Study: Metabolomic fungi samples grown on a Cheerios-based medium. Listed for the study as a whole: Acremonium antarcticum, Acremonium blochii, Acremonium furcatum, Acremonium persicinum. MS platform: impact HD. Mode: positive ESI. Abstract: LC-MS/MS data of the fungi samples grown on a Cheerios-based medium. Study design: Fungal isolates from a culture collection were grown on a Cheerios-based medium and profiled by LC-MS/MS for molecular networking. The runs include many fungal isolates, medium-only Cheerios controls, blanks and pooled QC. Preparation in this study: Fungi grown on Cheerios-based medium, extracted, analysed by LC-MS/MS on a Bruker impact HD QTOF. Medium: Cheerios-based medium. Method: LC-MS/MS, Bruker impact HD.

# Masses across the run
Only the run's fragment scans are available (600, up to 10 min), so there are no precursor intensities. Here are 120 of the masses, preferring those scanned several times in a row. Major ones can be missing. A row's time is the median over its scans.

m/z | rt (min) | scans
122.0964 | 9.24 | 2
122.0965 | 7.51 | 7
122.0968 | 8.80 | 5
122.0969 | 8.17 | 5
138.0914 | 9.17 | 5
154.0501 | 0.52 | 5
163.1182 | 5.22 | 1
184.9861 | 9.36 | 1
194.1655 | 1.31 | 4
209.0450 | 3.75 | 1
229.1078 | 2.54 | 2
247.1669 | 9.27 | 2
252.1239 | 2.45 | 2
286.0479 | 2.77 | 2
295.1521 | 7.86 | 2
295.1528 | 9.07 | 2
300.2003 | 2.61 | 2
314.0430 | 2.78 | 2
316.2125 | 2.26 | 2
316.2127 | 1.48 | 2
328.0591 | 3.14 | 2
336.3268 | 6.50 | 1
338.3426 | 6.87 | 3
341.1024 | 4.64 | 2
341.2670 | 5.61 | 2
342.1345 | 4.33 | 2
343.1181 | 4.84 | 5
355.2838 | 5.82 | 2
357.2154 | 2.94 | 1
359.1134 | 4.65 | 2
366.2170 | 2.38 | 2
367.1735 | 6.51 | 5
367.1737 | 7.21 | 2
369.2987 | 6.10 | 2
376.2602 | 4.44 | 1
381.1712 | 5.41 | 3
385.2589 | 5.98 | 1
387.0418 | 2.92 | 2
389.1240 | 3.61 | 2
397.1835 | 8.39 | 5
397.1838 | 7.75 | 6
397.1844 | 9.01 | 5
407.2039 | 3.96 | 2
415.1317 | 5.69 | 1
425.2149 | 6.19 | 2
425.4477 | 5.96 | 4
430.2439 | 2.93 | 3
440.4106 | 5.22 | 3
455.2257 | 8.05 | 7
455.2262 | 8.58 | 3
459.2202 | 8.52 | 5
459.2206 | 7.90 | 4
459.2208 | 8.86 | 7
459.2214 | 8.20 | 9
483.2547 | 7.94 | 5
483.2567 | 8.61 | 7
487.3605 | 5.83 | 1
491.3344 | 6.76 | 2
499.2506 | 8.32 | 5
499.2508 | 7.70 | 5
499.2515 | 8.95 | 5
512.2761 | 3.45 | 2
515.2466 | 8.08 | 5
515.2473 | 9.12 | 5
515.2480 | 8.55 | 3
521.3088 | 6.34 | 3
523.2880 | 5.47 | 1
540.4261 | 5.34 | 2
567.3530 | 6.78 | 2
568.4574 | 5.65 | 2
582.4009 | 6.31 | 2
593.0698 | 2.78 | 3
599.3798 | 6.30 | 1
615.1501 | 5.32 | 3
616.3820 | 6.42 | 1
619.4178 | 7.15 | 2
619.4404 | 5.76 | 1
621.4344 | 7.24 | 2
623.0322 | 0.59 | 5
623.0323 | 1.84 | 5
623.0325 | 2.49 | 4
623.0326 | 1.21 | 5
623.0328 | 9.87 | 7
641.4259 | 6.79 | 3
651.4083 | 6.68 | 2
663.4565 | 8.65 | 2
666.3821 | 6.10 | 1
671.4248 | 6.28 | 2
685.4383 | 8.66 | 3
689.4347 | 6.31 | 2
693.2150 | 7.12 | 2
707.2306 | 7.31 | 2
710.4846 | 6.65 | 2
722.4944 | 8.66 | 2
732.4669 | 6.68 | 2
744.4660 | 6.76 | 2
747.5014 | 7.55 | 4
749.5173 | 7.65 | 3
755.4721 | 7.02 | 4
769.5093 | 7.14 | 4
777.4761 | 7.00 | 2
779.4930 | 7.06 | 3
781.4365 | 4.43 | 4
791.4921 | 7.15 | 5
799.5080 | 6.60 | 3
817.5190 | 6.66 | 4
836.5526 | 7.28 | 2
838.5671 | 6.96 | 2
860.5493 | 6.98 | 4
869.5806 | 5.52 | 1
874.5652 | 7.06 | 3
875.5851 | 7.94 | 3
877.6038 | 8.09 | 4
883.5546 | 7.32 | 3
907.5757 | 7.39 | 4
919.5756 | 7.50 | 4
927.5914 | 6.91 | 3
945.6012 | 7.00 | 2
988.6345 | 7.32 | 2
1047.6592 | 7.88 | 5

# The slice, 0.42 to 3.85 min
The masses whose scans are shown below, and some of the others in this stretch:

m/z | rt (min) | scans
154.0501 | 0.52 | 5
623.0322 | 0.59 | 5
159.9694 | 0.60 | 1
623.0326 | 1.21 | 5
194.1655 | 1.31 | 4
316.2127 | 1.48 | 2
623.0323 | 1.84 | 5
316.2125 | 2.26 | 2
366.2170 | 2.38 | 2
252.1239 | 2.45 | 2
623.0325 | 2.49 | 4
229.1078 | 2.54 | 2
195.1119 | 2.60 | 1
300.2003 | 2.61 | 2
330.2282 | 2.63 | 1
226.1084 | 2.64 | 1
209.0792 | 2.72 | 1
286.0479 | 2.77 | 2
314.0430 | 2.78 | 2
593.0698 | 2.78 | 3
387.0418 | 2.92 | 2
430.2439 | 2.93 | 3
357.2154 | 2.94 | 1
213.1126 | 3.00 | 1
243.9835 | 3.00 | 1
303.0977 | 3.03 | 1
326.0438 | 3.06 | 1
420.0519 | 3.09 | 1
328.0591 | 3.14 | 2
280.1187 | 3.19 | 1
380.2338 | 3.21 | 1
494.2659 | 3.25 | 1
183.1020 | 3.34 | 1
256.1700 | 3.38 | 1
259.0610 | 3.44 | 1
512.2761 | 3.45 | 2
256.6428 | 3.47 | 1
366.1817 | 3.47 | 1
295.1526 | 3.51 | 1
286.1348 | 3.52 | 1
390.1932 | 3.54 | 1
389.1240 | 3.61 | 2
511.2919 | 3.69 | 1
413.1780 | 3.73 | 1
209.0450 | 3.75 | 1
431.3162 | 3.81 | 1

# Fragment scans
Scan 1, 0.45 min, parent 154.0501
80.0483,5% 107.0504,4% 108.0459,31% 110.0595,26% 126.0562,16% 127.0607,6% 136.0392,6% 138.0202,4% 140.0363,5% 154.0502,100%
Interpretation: The ion is C7H8NO3+. A better scan would help confirm this.

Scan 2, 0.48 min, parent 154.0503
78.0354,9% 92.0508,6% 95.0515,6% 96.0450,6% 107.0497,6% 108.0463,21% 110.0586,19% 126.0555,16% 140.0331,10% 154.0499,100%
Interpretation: Likely formula C7H7NO3 ([M+H]+, ion C7H8NO3+).

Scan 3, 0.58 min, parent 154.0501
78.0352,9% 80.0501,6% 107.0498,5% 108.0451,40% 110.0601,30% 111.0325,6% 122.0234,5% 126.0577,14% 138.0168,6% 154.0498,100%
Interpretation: Likely formula C7H7NO3 ([M+H]+, ion C7H8NO3+).
Peak assignments:
- 80.0501 C5H6N+ (C2H2O3 lost)
- 108.0451 C6H6NO+ (CH2O2 lost)
- 110.0601 C6H8NO+ (CO2 lost)
- 122.0234 C6H4NO2+ (CH4O lost)
- 154.0498 C7H8NO3+ (precursor)
Candidates for C7H7NO3 [M+H]+, with the chance of each:
- 27% 5-Aminosalicylic acid, Nc1ccc(O)c(C(=O)O)c1
- 73% something else

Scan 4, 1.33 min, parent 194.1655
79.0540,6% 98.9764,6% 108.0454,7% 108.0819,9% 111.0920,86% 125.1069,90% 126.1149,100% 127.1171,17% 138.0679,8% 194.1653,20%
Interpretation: The ion is C11H20N3+.
Peak assignments:
- 79.0540 C6H7+ (C5H13N3 lost)
- 111.0920 C6H11N2+ (C5H9N lost)
- 125.1069 C7H13N2+ (C4H7N lost)
- 194.1653 C11H20N3+ (precursor)

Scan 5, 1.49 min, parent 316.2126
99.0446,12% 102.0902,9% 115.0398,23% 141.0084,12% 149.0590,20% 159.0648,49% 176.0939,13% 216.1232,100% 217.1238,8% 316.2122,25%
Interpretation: Tentatively COC(=O)CCC(=O)OCCN1C(C)(C)CC(O)CC1(C)C (C16H29NO5, [M+H]+).
Peak assignments:
- 99.0446 C5H7O2+
- 102.0902 C5H12NO+
- 115.0398 C5H7O3+
- 149.0590 C9H9O2+
- 159.0648 C7H11O4+ (C9H19NO lost)
- 216.1232 C10H18NO4+ (C6H12O lost)
- 316.2122 C16H30NO5+ (precursor)
Candidates for C16H29NO5 [M+H]+, with the chance of each:
- 52% COC(=O)CCC(=O)OCCN1C(C)(C)CC(O)CC1(C)C
- 6% C=C(CC(=O)OC)OOCCN1C(C)(C)CC(O)CC1(C)C
- 3% COC(=O)CCC(=O)OCCN1C(C)(C)CCC(O)C1(C)C
- 39% something else

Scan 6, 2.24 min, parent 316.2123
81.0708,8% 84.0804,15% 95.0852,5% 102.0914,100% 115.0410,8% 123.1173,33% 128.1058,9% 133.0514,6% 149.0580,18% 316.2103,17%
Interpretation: Likely formula C16H29NO5 ([M+H]+, ion C16H30NO5+). Likely class: Fatty Acyls.
Peak assignments:
- 81.0708 C6H9+
- 84.0804 C5H10N+
- 95.0852 C7H11+
- 102.0914 C5H12NO+
- 123.1173 C9H15+ (C7H15NO5 lost)
- 128.1058 C7H14NO+ (C9H16O4 lost)
- 316.2103 C16H30NO5+ (precursor)
Candidates for C16H29NO5 [M+H]+, with the chance of each:
- 21% COC(=O)CCC(=O)OCCN1C(C)(C)CC(O)CC1(C)C
- 6% COC(=O)CCC(=O)OC1CC(C)(C)N(CCO)C(C)(C)C1 (in silico)
- 73% something else

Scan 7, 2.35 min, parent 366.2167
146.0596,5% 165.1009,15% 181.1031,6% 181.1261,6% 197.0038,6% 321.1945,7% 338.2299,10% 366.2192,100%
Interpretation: Likely formula C22H27N3O2 ([M+H]+, ion C22H28N3O2+). A better scan would help confirm this.
Peak assignments:
- 146.0596 C9H8NO+
- 165.1009 C9H13N2O+
- 321.1945 C21H25N2O+ (CH3NO lost)
- 366.2192 C22H28N3O2+ (precursor)

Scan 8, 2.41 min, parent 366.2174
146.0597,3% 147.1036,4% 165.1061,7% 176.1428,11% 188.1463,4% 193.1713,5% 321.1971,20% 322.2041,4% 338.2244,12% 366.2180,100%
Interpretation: Likely formula C22H27N3O2 ([M+H]+, ion C22H28N3O2+).
Peak assignments:
- 146.0597 C9H8NO+
- 176.1428 C12H18N+ (C10H10N2O2 lost)
- 321.1971 C21H25N2O+ (CH3NO lost)
- 338.2244 C21H28N3O+ (CO lost)
- 366.2180 C22H28N3O2+ (precursor)

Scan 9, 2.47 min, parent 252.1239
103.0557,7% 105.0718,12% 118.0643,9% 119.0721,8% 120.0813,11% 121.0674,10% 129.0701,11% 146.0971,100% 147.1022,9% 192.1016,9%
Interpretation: Likely formula C13H17NO4 ([M+H]+, ion C13H18NO4+). Likely class: Carboxylic acids and derivatives.
Peak assignments:
- 118.0643 C8H8N+ (C5H10O4 lost)
- 120.0813 C8H10N+ (C5H8O4 lost)
- 129.0701 C10H9+ (C3H9NO4 lost)
- 146.0971 C10H12N+ (C3H6O4 lost)
- 192.1016 C11H14NO2+ (C2H4O2 lost)
Candidates for C13H17NO4 [M+H]+, with the chance of each:
- 24% 1-methyl hydrogen 3-phenyl-2(s),2'(s)-iminodipropionate, COC(=O)C(Cc1ccccc1)NC(C)C(=O)O
- 76% something else

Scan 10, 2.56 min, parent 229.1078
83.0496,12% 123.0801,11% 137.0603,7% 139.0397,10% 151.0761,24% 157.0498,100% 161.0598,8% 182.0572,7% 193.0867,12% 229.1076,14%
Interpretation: Likely formula C11H16O5 ([M+H]+, ion C11H17O5+).
Peak assignments:
- 83.0496 C5H7O+ (C6H10O4 lost)
- 123.0801 C8H11O+ (C3H6O4 lost)
- 139.0397 C7H7O3+ (C4H10O2 lost)
- 151.0761 C9H11O2+ (C2H6O3 lost)
- 157.0498 C7H9O4+ (C4H8O lost)
- 161.0598 C10H9O2+
- 193.0867 C11H13O3+ (2 H2O lost)
- 229.1076 C11H17O5+ (precursor)
Candidates for C11H16O5 [M+H]+, with the chance of each:
- 15% CCC(C)(O)c1oc(=O)cc(OC)c1CO (in silico)
- 85% something else

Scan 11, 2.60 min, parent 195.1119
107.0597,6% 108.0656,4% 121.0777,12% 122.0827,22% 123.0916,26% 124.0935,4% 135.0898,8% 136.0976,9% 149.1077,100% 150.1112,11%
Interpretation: Likely formula C10H14N2O2 ([M+H]+, ion C10H15N2O2+). Likely class: Diazines.
Peak assignments:
- 107.0597 C6H7N2+ (C4H8O2 lost)
- 123.0916 C7H11N2+ (C3H4O2 lost)
- 149.1077 C9H13N2+ (CH2O2 lost)
Candidates for C10H14N2O2 [M+H]+, with the chance of each:
- 10% 4-(5,6-dimethylpyrazin-2-yl)butanoic acid, Cc1ncc(CCCC(=O)O)nc1C
- 7% Cc1cnc(C)c(CCCC(=O)O)n1 (in silico)
- 4% Cc1cnc(CCCC(=O)O)c(C)n1 (in silico)
- 79% something else

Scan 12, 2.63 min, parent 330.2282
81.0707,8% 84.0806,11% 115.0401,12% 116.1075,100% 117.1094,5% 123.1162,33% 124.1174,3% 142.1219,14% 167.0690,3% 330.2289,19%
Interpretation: Likely formula C17H31NO5 ([M+H]+, ion C17H32NO5+). Likely class: Fatty Acyls.
Peak assignments:
- 81.0707 C6H9+
- 84.0806 C5H10N+
- 116.1075 C6H14NO+
- 123.1162 C9H15+
- 142.1219 C8H16NO+ (C9H16O4 lost)
- 330.2289 C17H32NO5+ (precursor)
Candidates for C17H31NO5 [M+H]+, with the chance of each:
- 9% COCCN1C(C)(C)CC(OC(=O)CCCC(=O)O)CC1(C)C (in silico)
- 6% COCCN1C(C)(C)CC(OC(=O)CCC(=O)OC)CC1(C)C (in silico)
- 85% something else

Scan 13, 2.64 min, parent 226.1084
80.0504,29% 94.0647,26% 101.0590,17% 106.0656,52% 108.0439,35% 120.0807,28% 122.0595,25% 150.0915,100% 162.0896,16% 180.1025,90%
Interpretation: Likely formula C11H15NO4 ([M+H]+, ion C11H16NO4+).
Peak assignments:
- 80.0504 C5H6N+ (C6H10O4 lost)
- 94.0647 C6H8N+ (C5H8O4 lost)
- 101.0590 C5H9O2+ (C6H7NO2 lost)
- 106.0656 C7H8N+ (C4H8O4 lost)
- 108.0439 C6H6NO+ (C5H10O3 lost)
- 120.0807 C8H10N+ (C3H6O4 lost)
- 122.0595 C7H8NO+ (C4H8O3 lost)
- 150.0915 C9H12NO+ (C2H4O3 lost)
- 162.0896 C10H12NO+ (CH2O2 + H2O lost)
- 180.1025 C10H14NO2+ (CH2O2 lost)

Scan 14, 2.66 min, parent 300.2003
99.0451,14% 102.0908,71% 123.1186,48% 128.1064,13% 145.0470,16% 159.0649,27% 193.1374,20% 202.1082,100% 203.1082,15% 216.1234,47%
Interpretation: Likely magnesium adduct ion: MgC12H31NO4Na+.

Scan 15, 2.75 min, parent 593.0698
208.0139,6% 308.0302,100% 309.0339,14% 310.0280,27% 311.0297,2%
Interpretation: Tentative composition C24H24Cl2N2NaO10+.

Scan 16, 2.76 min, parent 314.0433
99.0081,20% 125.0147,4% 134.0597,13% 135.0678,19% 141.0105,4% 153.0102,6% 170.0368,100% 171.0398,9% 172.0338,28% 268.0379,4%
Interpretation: Likely formula C13H12ClNO6 ([M+H]+, ion C13H13ClNO6+). Likely class: Carboxylic acids and derivatives.
Peak assignments:
- 99.0081 C4H3O3+
- 125.0147 C7H6Cl+ (C6H7NO6 lost)
- 134.0597 C8H8NO+ (C5H5ClO5 lost)
- 141.0105 C7H6ClO+ (C6H7NO5 lost)
- 153.0102 C8H6ClO+ (C5H7NO5 lost)
- 170.0368 C8H9ClNO+ (C5H4O5 lost)
- 268.0379 C12H11ClNO4+ (CH2O2 lost)
Candidates for C13H12ClNO6 [M+H]+, with the chance of each:
- 5% O=C(O)C=CC(=O)NC(Cc1ccc(O)c(Cl)c1)C(=O)O (in silico)
- 5% NC(Cc1ccc(OC(=O)C=CC(=O)O)c(Cl)c1)C(=O)O (in silico)
- 90% something else

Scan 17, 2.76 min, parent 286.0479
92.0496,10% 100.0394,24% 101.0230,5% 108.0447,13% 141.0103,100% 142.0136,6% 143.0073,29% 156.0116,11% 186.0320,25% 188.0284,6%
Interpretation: Tentative formulas, best first: C10H12N3O5S+, score 0.27. By mass alone: 100.0394 C4H6NO2+, 92.0496 C6H6N+.

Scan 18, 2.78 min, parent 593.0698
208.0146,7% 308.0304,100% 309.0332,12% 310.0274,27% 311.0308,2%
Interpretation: Tentative composition C24H24Cl2N2NaO10+.

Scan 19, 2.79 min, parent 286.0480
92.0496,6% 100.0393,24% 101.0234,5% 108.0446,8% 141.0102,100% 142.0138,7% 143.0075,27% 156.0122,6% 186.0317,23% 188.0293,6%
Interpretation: Tentative formulas, best first: C10H12N3O5S+, score 0.35. By mass alone: 101.0234 C4H5O3+, 100.0393 C4H6NO2+, 92.0496 C6H6N+.

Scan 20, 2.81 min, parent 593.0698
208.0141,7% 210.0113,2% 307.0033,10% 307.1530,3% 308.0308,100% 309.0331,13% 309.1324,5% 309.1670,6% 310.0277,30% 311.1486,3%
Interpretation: Tentative composition C24H24Cl2N2NaO10+.

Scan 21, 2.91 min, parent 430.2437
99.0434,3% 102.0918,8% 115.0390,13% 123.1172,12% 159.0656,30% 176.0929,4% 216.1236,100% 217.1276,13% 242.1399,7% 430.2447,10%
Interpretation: Likely COC(=O)CCC(=O)OCCN1C(C)(C)CC(OC(=O)CCC(=O)OC)CC1(C)C (C21H35NO8, [M+H]+). Likely class: Carboxylic acids and derivatives.
Peak assignments:
- 102.0918 C5H12NO+
- 115.0390 C5H7O3+ from *C(=O)CCC(=O)OC
- 123.1172 C9H15+
- 159.0656 C7H11O4+ from *CCOC(=O)CCC(=O)OC
- 216.1236 C10H18NO4+
- 242.1399 C12H20NO4+ (C9H16O4 lost)
- 430.2447 C21H36NO8+ (precursor)
Candidates for C21H35NO8 [M+H]+, with the chance of each:
- 78% COC(=O)CCC(=O)OCCN1C(C)(C)CC(OC(=O)CCC(=O)OC)CC1(C)C
- 22% something else

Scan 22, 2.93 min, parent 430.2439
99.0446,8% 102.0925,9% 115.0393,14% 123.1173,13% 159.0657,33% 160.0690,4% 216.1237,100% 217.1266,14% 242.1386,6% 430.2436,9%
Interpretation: Likely COC(=O)CCC(=O)OCCN1C(C)(C)CC(OC(=O)CCC(=O)OC)CC1(C)C (C21H35NO8, [M+H]+). Likely class: Carboxylic acids and derivatives.
Peak assignments:
- 99.0446 C5H7O2+
- 115.0393 C5H7O3+ from *C(=O)CCC(=O)OC
- 123.1173 C9H15+
- 159.0657 C7H11O4+ from *CCOC(=O)CCC(=O)OC
- 216.1237 C10H18NO4+
- 242.1386 C12H20NO4+ (C9H16O4 lost)
- 430.2436 C21H36NO8+ (precursor)
Candidates for C21H35NO8 [M+H]+, with the chance of each:
- 78% COC(=O)CCC(=O)OCCN1C(C)(C)CC(OC(=O)CCC(=O)OC)CC1(C)C
- 22% something else

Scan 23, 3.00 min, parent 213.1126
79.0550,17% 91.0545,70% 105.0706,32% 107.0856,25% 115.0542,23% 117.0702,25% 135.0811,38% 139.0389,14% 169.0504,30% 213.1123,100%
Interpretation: Likely formula C11H16O4 ([M+H]+, ion C11H17O4+). A better scan would help confirm this.
Peak assignments:
- 79.0550 C6H7+ (C5H10O4 lost)
- 91.0545 C7H7+ (C4H10O4 lost)
- 105.0706 C8H9+ (C3H8O4 lost)
- 107.0856 C8H11+ (C3H6O4 lost)
- 115.0542 C9H7+
- 117.0702 C9H9+
- 135.0811 C9H11O+ (C2H6O3 lost)
- 139.0389 C7H7O3+ (C4H10O lost)
- 169.0504 C8H9O4+ (C3H8 lost)
- 213.1123 C11H17O4+ (precursor)
Candidates for C11H16O4 [M+H]+, with the chance of each:
- 25% 6-(s-butyl)-5-(hydroxymethyl)-4-methoxy-2h-pyran-2-one, CCC(C)c1oc(=O)cc(OC)c1CO
- 3% 5-(1-hydroxybutyl)-4-methoxy-6-methyl-2H-pyran-2-one, CCCC(O)c1c(OC)cc(=O)oc1C
- 72% something else

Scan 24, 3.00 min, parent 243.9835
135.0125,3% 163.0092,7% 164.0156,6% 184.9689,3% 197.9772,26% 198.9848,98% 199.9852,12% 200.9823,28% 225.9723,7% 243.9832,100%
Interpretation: Likely formula C9H6ClNO3S ([M+H]+, ion C9H7ClNO3S+).
Peak assignments:
- 164.0156 C8H6NOS+ (CHClO2 lost)
- 197.9772 C8H5ClNOS+ (CH2O2 lost)
- 225.9723 C9H5ClNO2S+ (H2O lost)
- 243.9832 C9H7ClNO3S+ (precursor)
Candidates for C9H6ClNO3S [M+H]+, with the chance of each:
- 36% benazolin, O=C(O)Cn1c(=O)sc2cccc(Cl)c21
- 64% something else

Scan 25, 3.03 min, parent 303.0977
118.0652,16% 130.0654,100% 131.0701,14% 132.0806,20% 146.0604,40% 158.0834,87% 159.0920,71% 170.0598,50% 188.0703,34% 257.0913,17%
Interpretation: Likely formula C15H14N2O5 ([M+H]+, ion C15H15N2O5+). Likely class: Carboxylic acids and derivatives.
Peak assignments:
- 118.0652 C8H8N+ (C7H7NO5 lost)
- 130.0654 C9H8N+ (C6H7NO5 lost)
- 132.0806 C9H10N+ (C6H5NO5 lost)
- 146.0604 C9H8NO+ (C6H7NO4 lost)
- 159.0920 C10H11N2+ (C5H4O5 lost)
- 170.0598 C11H8NO+ (C4H7NO4 lost)
- 188.0703 C11H10NO2+ (C4H5NO3 lost)
- 257.0913 C14H13N2O3+ (CH2O2 lost)
Candidates for C15H14N2O5 [M+H]+, with the chance of each:
- 12% O=C(O)C=CC(=O)NC(Cc1c[nH]c2ccccc12)C(=O)O (in silico)
- 88% something else

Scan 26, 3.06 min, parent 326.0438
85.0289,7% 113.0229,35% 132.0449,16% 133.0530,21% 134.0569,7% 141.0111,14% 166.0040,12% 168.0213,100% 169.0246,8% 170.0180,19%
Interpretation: Tentative formulas, best first: C12H12N3O6S+, score 0.67. Top candidate: [M+H]+ of C12H11N3O6S. Under C12H12N3O6S+: fragments: 168.0213 C6H6N3OS+, 141.0111 C5H5N2OS+, 132.0449 C8H6NO+, 113.0229 C5H5O3+, 85.0289 C4H5O2+.

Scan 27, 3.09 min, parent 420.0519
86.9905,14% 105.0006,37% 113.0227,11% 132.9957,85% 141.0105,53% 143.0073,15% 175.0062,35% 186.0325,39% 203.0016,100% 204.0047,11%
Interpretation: Tentative formulas, best first: C14H18N3O8S2+, score 0.38. By mass alone: 113.0227 C5H5O3+.

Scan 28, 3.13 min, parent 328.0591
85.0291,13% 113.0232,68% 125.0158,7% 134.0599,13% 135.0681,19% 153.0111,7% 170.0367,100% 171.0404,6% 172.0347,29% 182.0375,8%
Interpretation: Tentatively xylariamide A, COC(=O)C=CC(=O)NC(Cc1ccc(O)c(Cl)c1)C(=O)O (C14H14ClNO6, [M+H]+). Likely class: Carboxylic acids and derivatives.
Peak assignments:
- 85.0291 C4H5O2+
- 113.0232 C5H5O3+
- 125.0158 C7H6Cl+
- 134.0599 C8H8NO+ (C6H7ClO5 lost)
- 153.0111 C8H6ClO+ (C6H9NO5 lost)
- 170.0367 C8H9ClNO+ (C6H6O5 lost)
- 182.0375 C9H9ClNO+ (C5H6O5 lost)
Candidates for C14H14ClNO6 [M+H]+, with the chance of each:
- 68% xylariamide A, COC(=O)C=CC(=O)NC(Cc1ccc(O)c(Cl)c1)C(=O)O
- 32% something else

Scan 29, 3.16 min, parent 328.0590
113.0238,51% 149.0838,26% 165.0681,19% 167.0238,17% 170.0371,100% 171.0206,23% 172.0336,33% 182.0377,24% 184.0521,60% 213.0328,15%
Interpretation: Likely formula C14H14ClNO6 ([M+H]+, ion C14H15ClNO6+). Likely class: Carboxylic acids and derivatives.
Peak assignments:
- 113.0238 C5H5O3+
- 170.0371 C8H9ClNO+ (C6H6O5 lost)
- 171.0206 C8H8ClO2+ (C6H7NO4 lost)
- 182.0377 C9H9ClNO+ (C5H6O5 lost)
- 184.0521 C9H11ClNO+ (C5H4O5 lost)
Candidates for C14H14ClNO6 [M+H]+, with the chance of each:
- 43% xylariamide A, COC(=O)C=CC(=O)NC(Cc1ccc(O)c(Cl)c1)C(=O)O
- 57% something else

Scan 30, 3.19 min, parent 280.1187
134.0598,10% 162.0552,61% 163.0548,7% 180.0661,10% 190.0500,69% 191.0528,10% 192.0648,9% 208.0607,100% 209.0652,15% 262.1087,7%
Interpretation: The ion is C14H18NO5+.
Peak assignments:
- 134.0598 C8H8NO+ (C6H10O4 lost)
- 162.0552 C9H8NO2+ (C5H10O3 lost)
- 163.0548 C13H7+
- 180.0661 C9H10NO3+ (C5H8O2 lost)
- 190.0500 C10H8NO3+ (C4H10O2 lost)
- 192.0648 C10H10NO3+ (C4H8O2 lost)
- 208.0607 C10H10NO4+ (C4H8O lost)
- 262.1087 C14H16NO4+ (H2O lost)

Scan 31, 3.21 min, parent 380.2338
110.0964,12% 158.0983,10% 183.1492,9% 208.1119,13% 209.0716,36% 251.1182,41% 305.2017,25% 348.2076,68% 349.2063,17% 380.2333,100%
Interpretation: Likely formula C23H29N3O2 ([M+H]+, ion C23H30N3O2+).
Peak assignments:
- 110.0964 C7H12N+
- 183.1492 C10H19N2O+ (C13H11NO lost)
- 208.1119 C15H14N+ (C8H16N2O2 lost)
- 251.1182 C16H15N2O+ (C7H15NO lost)
- 305.2017 C21H25N2+ (C2H5NO2 lost)
- 348.2076 C22H26N3O+ (CH4O lost)
- 380.2333 C23H30N3O2+ (precursor)

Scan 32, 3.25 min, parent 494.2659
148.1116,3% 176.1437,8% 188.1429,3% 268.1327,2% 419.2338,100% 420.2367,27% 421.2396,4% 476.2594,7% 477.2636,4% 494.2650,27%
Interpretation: C28H35N3O5, [M+H]+: Paraherquamide or an isomer (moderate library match). C1N2CCC(C)(O)C23CC2C1(CC1(C(=O)Nc4c1ccc1c4OC=CC(C)(C)O1)C2(C)C)N(C)C3=O. Class: Organoheterocyclic compounds / Azaspirodecane derivatives.
Peak assignments:
- 148.1116 C10H14N+
- 176.1437 C12H18N+
- 188.1429 C13H18N+
- 268.1327 C17H18NO2+
- 419.2338 C26H31N2O3+ (C2H5NO2 lost)
- 494.2650 C28H36N3O5+ (precursor)

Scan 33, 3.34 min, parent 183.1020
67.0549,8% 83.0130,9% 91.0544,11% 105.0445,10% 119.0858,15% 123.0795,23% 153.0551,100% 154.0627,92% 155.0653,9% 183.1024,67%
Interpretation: Likely formula C10H14O3 ([M+H]+, ion C10H15O3+). Likely class: Pyrans.
Peak assignments:
- 67.0549 C5H7+ (C5H8O3 lost)
- 83.0130 C4H3O2+ (C6H12O lost)
- 91.0544 C7H7+ (C3H8O3 lost)
- 119.0858 C9H11+ (CH2O2 + H2O lost)
- 123.0795 C8H11O+ (C2H4O2 lost)
- 153.0551 C8H9O3+ (C2H6 lost)
- 183.1024 C10H15O3+ (precursor)

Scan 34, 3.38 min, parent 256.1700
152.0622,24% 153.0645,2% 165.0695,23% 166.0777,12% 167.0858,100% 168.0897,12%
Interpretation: The ion is C17H22NO+. Likely class: Benzene and substituted derivatives.
Peak assignments:
- 167.0858 C13H11+ (C4H11NO lost)

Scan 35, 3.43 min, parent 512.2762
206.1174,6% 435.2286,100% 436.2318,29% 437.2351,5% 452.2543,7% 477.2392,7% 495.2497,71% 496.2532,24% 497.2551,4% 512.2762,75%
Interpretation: Tentative formulas, best first: C28H38N3O6+, score 0.73; C26H43NO7P+, score 0.22. Under C28H38N3O6+: fragment formulas: 495.2497 C28H35N2O6+, 477.2392 C28H33N2O5+, 452.2543 C26H34N3O4+, 435.2286 C26H31N2O4+, 206.1174 C12H16NO2+. Neutral losses: NH3 to 495.2497.

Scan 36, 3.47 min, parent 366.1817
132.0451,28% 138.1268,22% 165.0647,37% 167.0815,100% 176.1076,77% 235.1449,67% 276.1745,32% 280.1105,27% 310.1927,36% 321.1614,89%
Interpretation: Level 3: C21H23N3O3 | [M+H]+ | Brevianamide A or isomer | C1CN2C(=O)C34CC5(Nc6ccccc6C5=O)C(C)(C)C3CC2(C1)C(=O)N4. Belongs to Organoheterocyclic compounds / Azaspirodecane derivatives.
Peak assignments:
- 132.0451 C8H6NO+
- 138.1268 C9H16N+
- 165.0647 C8H9N2O2+
- 167.0815 C8H11N2O2+ (C13H13NO lost)
- 176.1076 C11H14NO+ (C10H10N2O2 lost)
- 235.1449 C13H19N2O2+ (C8H5NO lost)
- 310.1927 C19H24N3O+ (C2O2 lost)
- 321.1614 C20H21N2O2+ (CH3NO lost)

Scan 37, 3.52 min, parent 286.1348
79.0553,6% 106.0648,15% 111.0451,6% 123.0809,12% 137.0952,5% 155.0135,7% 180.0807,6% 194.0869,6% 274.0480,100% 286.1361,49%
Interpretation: By mass alone: 111.0451 C6H7O2+, 106.0648 C7H8N+, 79.0553 C6H7+.

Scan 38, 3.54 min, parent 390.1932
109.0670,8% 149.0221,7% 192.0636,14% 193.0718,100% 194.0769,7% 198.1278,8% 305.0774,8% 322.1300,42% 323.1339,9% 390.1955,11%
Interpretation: [M+H]+ of C22H23N5O2. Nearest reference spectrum Roquefortine C, C=CC(C)(C)C12CC3C(O)=NC(=Cc4cnc[nH]4)C(=O)N3C1Nc1ccccc12; the fit is partial, so an isomer is as likely. Compound class: Indoles and derivatives.
Peak assignments:
- 193.0718 C8H9N4O2+ (C14H15N lost)
- 198.1278 C14H16N+ (C8H8N4O2 lost)
- 322.1300 C17H16N5O2+ (C5H8 lost)
- 390.1955 C22H24N5O2+ (precursor)

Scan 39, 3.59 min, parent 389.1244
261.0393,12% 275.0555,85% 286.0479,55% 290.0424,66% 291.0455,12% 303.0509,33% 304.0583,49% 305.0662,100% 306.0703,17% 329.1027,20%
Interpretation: Likely formula C20H20O8 ([M+H]+, ion C20H21O8+).
Peak assignments:
- 261.0393 C13H9O6+ (C7H12O2 lost)
- 275.0555 C14H11O6+ (C6H10O2 lost)
- 303.0509 C15H11O7+ (C5H10O lost)
- 305.0662 C15H13O7+ (C5H8O lost)
- 329.1027 C18H17O6+ (C2H4O2 lost)
Candidates for C20H20O8 [M+H]+, with the chance of each:
- 14% COc1c(O)c2c3c(c(O)cc(C)c3c1O)C(=O)C(O)(C(C)(C)C(C)=O)C2=O
- 14% Isomer of aurantionone, COc1c(O)c2c3c(c(C)cc(O)c3c1O)C(=O)C(O)(C(C)(C)C(C)=O)C2=O
- 4% peniciherqueinone, COc1c(O)c2c3c(c1O)C(=O)C1(O)C(=C3C(C)=C(O)C2=O)OC(C)C1(C)C
- 68% something else

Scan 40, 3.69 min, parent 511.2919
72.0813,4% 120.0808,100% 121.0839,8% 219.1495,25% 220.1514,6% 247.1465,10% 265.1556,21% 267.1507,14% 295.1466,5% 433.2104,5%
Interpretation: Likely formula C28H38N4O5 ([M+H]+, ion C28H39N4O5+). Likely class: Polypeptides.
Peak assignments:
- 72.0813 C4H10N+
- 120.0808 C8H10N+
- 219.1495 C13H19N2O+
- 247.1465 C19H19+
- 265.1556 C14H21N2O3+
- 267.1507 C17H19N2O+
- 433.2104 C26H29N2O4+
Candidates for C28H38N4O5 [M+H]+, with the chance of each:
- 20% CC(C)C(N)C(=O)NC(Cc1ccccc1)C(=O)NC(Cc1ccccc1)C(=O)NC(C(=O)O)C(C)C (in silico)
- 5% Bilaid A, CC(C)C(NC(=O)C(N)Cc1ccccc1)C(=O)NC(C(=O)NC(Cc1ccccc1)C(=O)O)C(C)C
- 75% something else

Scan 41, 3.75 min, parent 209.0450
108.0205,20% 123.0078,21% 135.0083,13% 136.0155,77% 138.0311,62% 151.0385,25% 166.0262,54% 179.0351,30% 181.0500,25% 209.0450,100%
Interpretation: The ion is C10H9O5+.
Peak assignments:
- 151.0385 C8H7O3+ (C2H2O2 lost)
- 181.0500 C9H9O4+ (CO lost)
- 209.0450 C10H9O5+ (precursor)

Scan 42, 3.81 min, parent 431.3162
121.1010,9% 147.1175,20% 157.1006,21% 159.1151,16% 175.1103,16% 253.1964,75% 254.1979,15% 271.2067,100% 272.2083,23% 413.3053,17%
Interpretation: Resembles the [M+H]+ spectrum of diosgenin (CC1CCC2(OC1)OC1CC3C4CC=C5CC(O)CCC5(C)C4CCC3(C)C1C2C, m/z 415.3207); the precursor differs by +O. Likely C27H42O4, observed as [M+H]+. Most simply an extra oxygen (hydroxylated or oxidized form), position undetermined. The link is tentative.
Peak assignments:
- 121.1010 C9H13+
- 147.1175 C11H15+
- 157.1006 C12H13+
- 159.1151 C12H15+
- 175.1103 C12H15O+
- 253.1964 C19H25+ (C8H18O4 lost)
- 271.2067 C19H27O+ (C8H16O3 lost)

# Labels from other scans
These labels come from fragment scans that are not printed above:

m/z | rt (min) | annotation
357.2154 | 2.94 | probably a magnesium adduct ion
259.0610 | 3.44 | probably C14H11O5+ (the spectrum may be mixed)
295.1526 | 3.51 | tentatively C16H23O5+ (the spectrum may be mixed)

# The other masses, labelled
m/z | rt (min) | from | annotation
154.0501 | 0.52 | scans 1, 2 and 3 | probably C7H7NO3 [M+H]+
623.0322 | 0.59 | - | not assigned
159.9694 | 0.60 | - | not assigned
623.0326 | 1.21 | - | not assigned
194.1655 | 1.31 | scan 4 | C11H20N3+
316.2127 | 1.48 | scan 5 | tentatively COC(=O)CCC(=O)OCCN1C(C)(C)CC(O)CC1(C)C, C16H29NO5 [M+H]+, usually a lab contaminant
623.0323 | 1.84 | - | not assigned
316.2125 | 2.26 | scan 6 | probably C16H29NO5 [M+H]+
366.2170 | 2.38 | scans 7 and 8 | probably C22H27N3O2 [M+H]+
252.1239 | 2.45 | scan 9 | probably C13H17NO4 [M+H]+
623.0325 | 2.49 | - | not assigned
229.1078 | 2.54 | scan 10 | probably C11H16O5 [M+H]+
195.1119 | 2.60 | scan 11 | probably C10H14N2O2 [M+H]+
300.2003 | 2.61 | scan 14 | probably a magnesium adduct ion
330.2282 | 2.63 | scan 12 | probably C17H31NO5 [M+H]+
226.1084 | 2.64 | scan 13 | probably C11H15NO4 [M+H]+
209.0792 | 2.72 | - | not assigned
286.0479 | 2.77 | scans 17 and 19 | not assigned
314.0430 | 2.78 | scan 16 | probably C13H12ClNO6 [M+H]+
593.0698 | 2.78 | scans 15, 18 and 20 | tentatively C24H24Cl2N2NaO10+
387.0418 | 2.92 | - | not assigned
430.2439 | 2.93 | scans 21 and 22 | likely COC(=O)CCC(=O)OCCN1C(C)(C)CC(OC(=O)CCC(=O)OC)CC1(C)C, C21H35NO8 [M+H]+, usually a lab contaminant
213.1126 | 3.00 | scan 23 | probably C11H16O4 [M+H]+
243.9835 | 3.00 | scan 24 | probably C9H6ClNO3S [M+H]+
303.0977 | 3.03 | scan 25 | probably C15H14N2O5 [M+H]+
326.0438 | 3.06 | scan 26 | not assigned
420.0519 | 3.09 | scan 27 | not assigned
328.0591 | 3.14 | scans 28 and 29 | tentatively xylariamide A, C14H14ClNO6 [M+H]+
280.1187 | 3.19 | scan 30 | C14H18NO5+
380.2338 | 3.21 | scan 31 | probably C23H29N3O2 [M+H]+
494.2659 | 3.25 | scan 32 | tentatively Paraherquamide or an isomer, C28H35N3O5 [M+H]+
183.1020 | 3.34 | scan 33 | probably C10H14O3 [M+H]+
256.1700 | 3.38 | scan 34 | C17H22NO+
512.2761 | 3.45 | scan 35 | not assigned
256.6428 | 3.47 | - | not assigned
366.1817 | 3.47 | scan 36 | tentatively Brevianamide A or an isomer, C21H23N3O3 [M+H]+
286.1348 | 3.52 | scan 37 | not assigned
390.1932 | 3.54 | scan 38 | tentatively Roquefortine C or an isomer, C22H23N5O2 [M+H]+
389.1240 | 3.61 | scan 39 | probably C20H20O8 [M+H]+
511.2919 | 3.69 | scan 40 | probably C28H38N4O5 [M+H]+
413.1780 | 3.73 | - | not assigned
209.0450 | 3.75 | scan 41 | C10H9O5+
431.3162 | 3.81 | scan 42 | probably C27H42O4 [M+H]+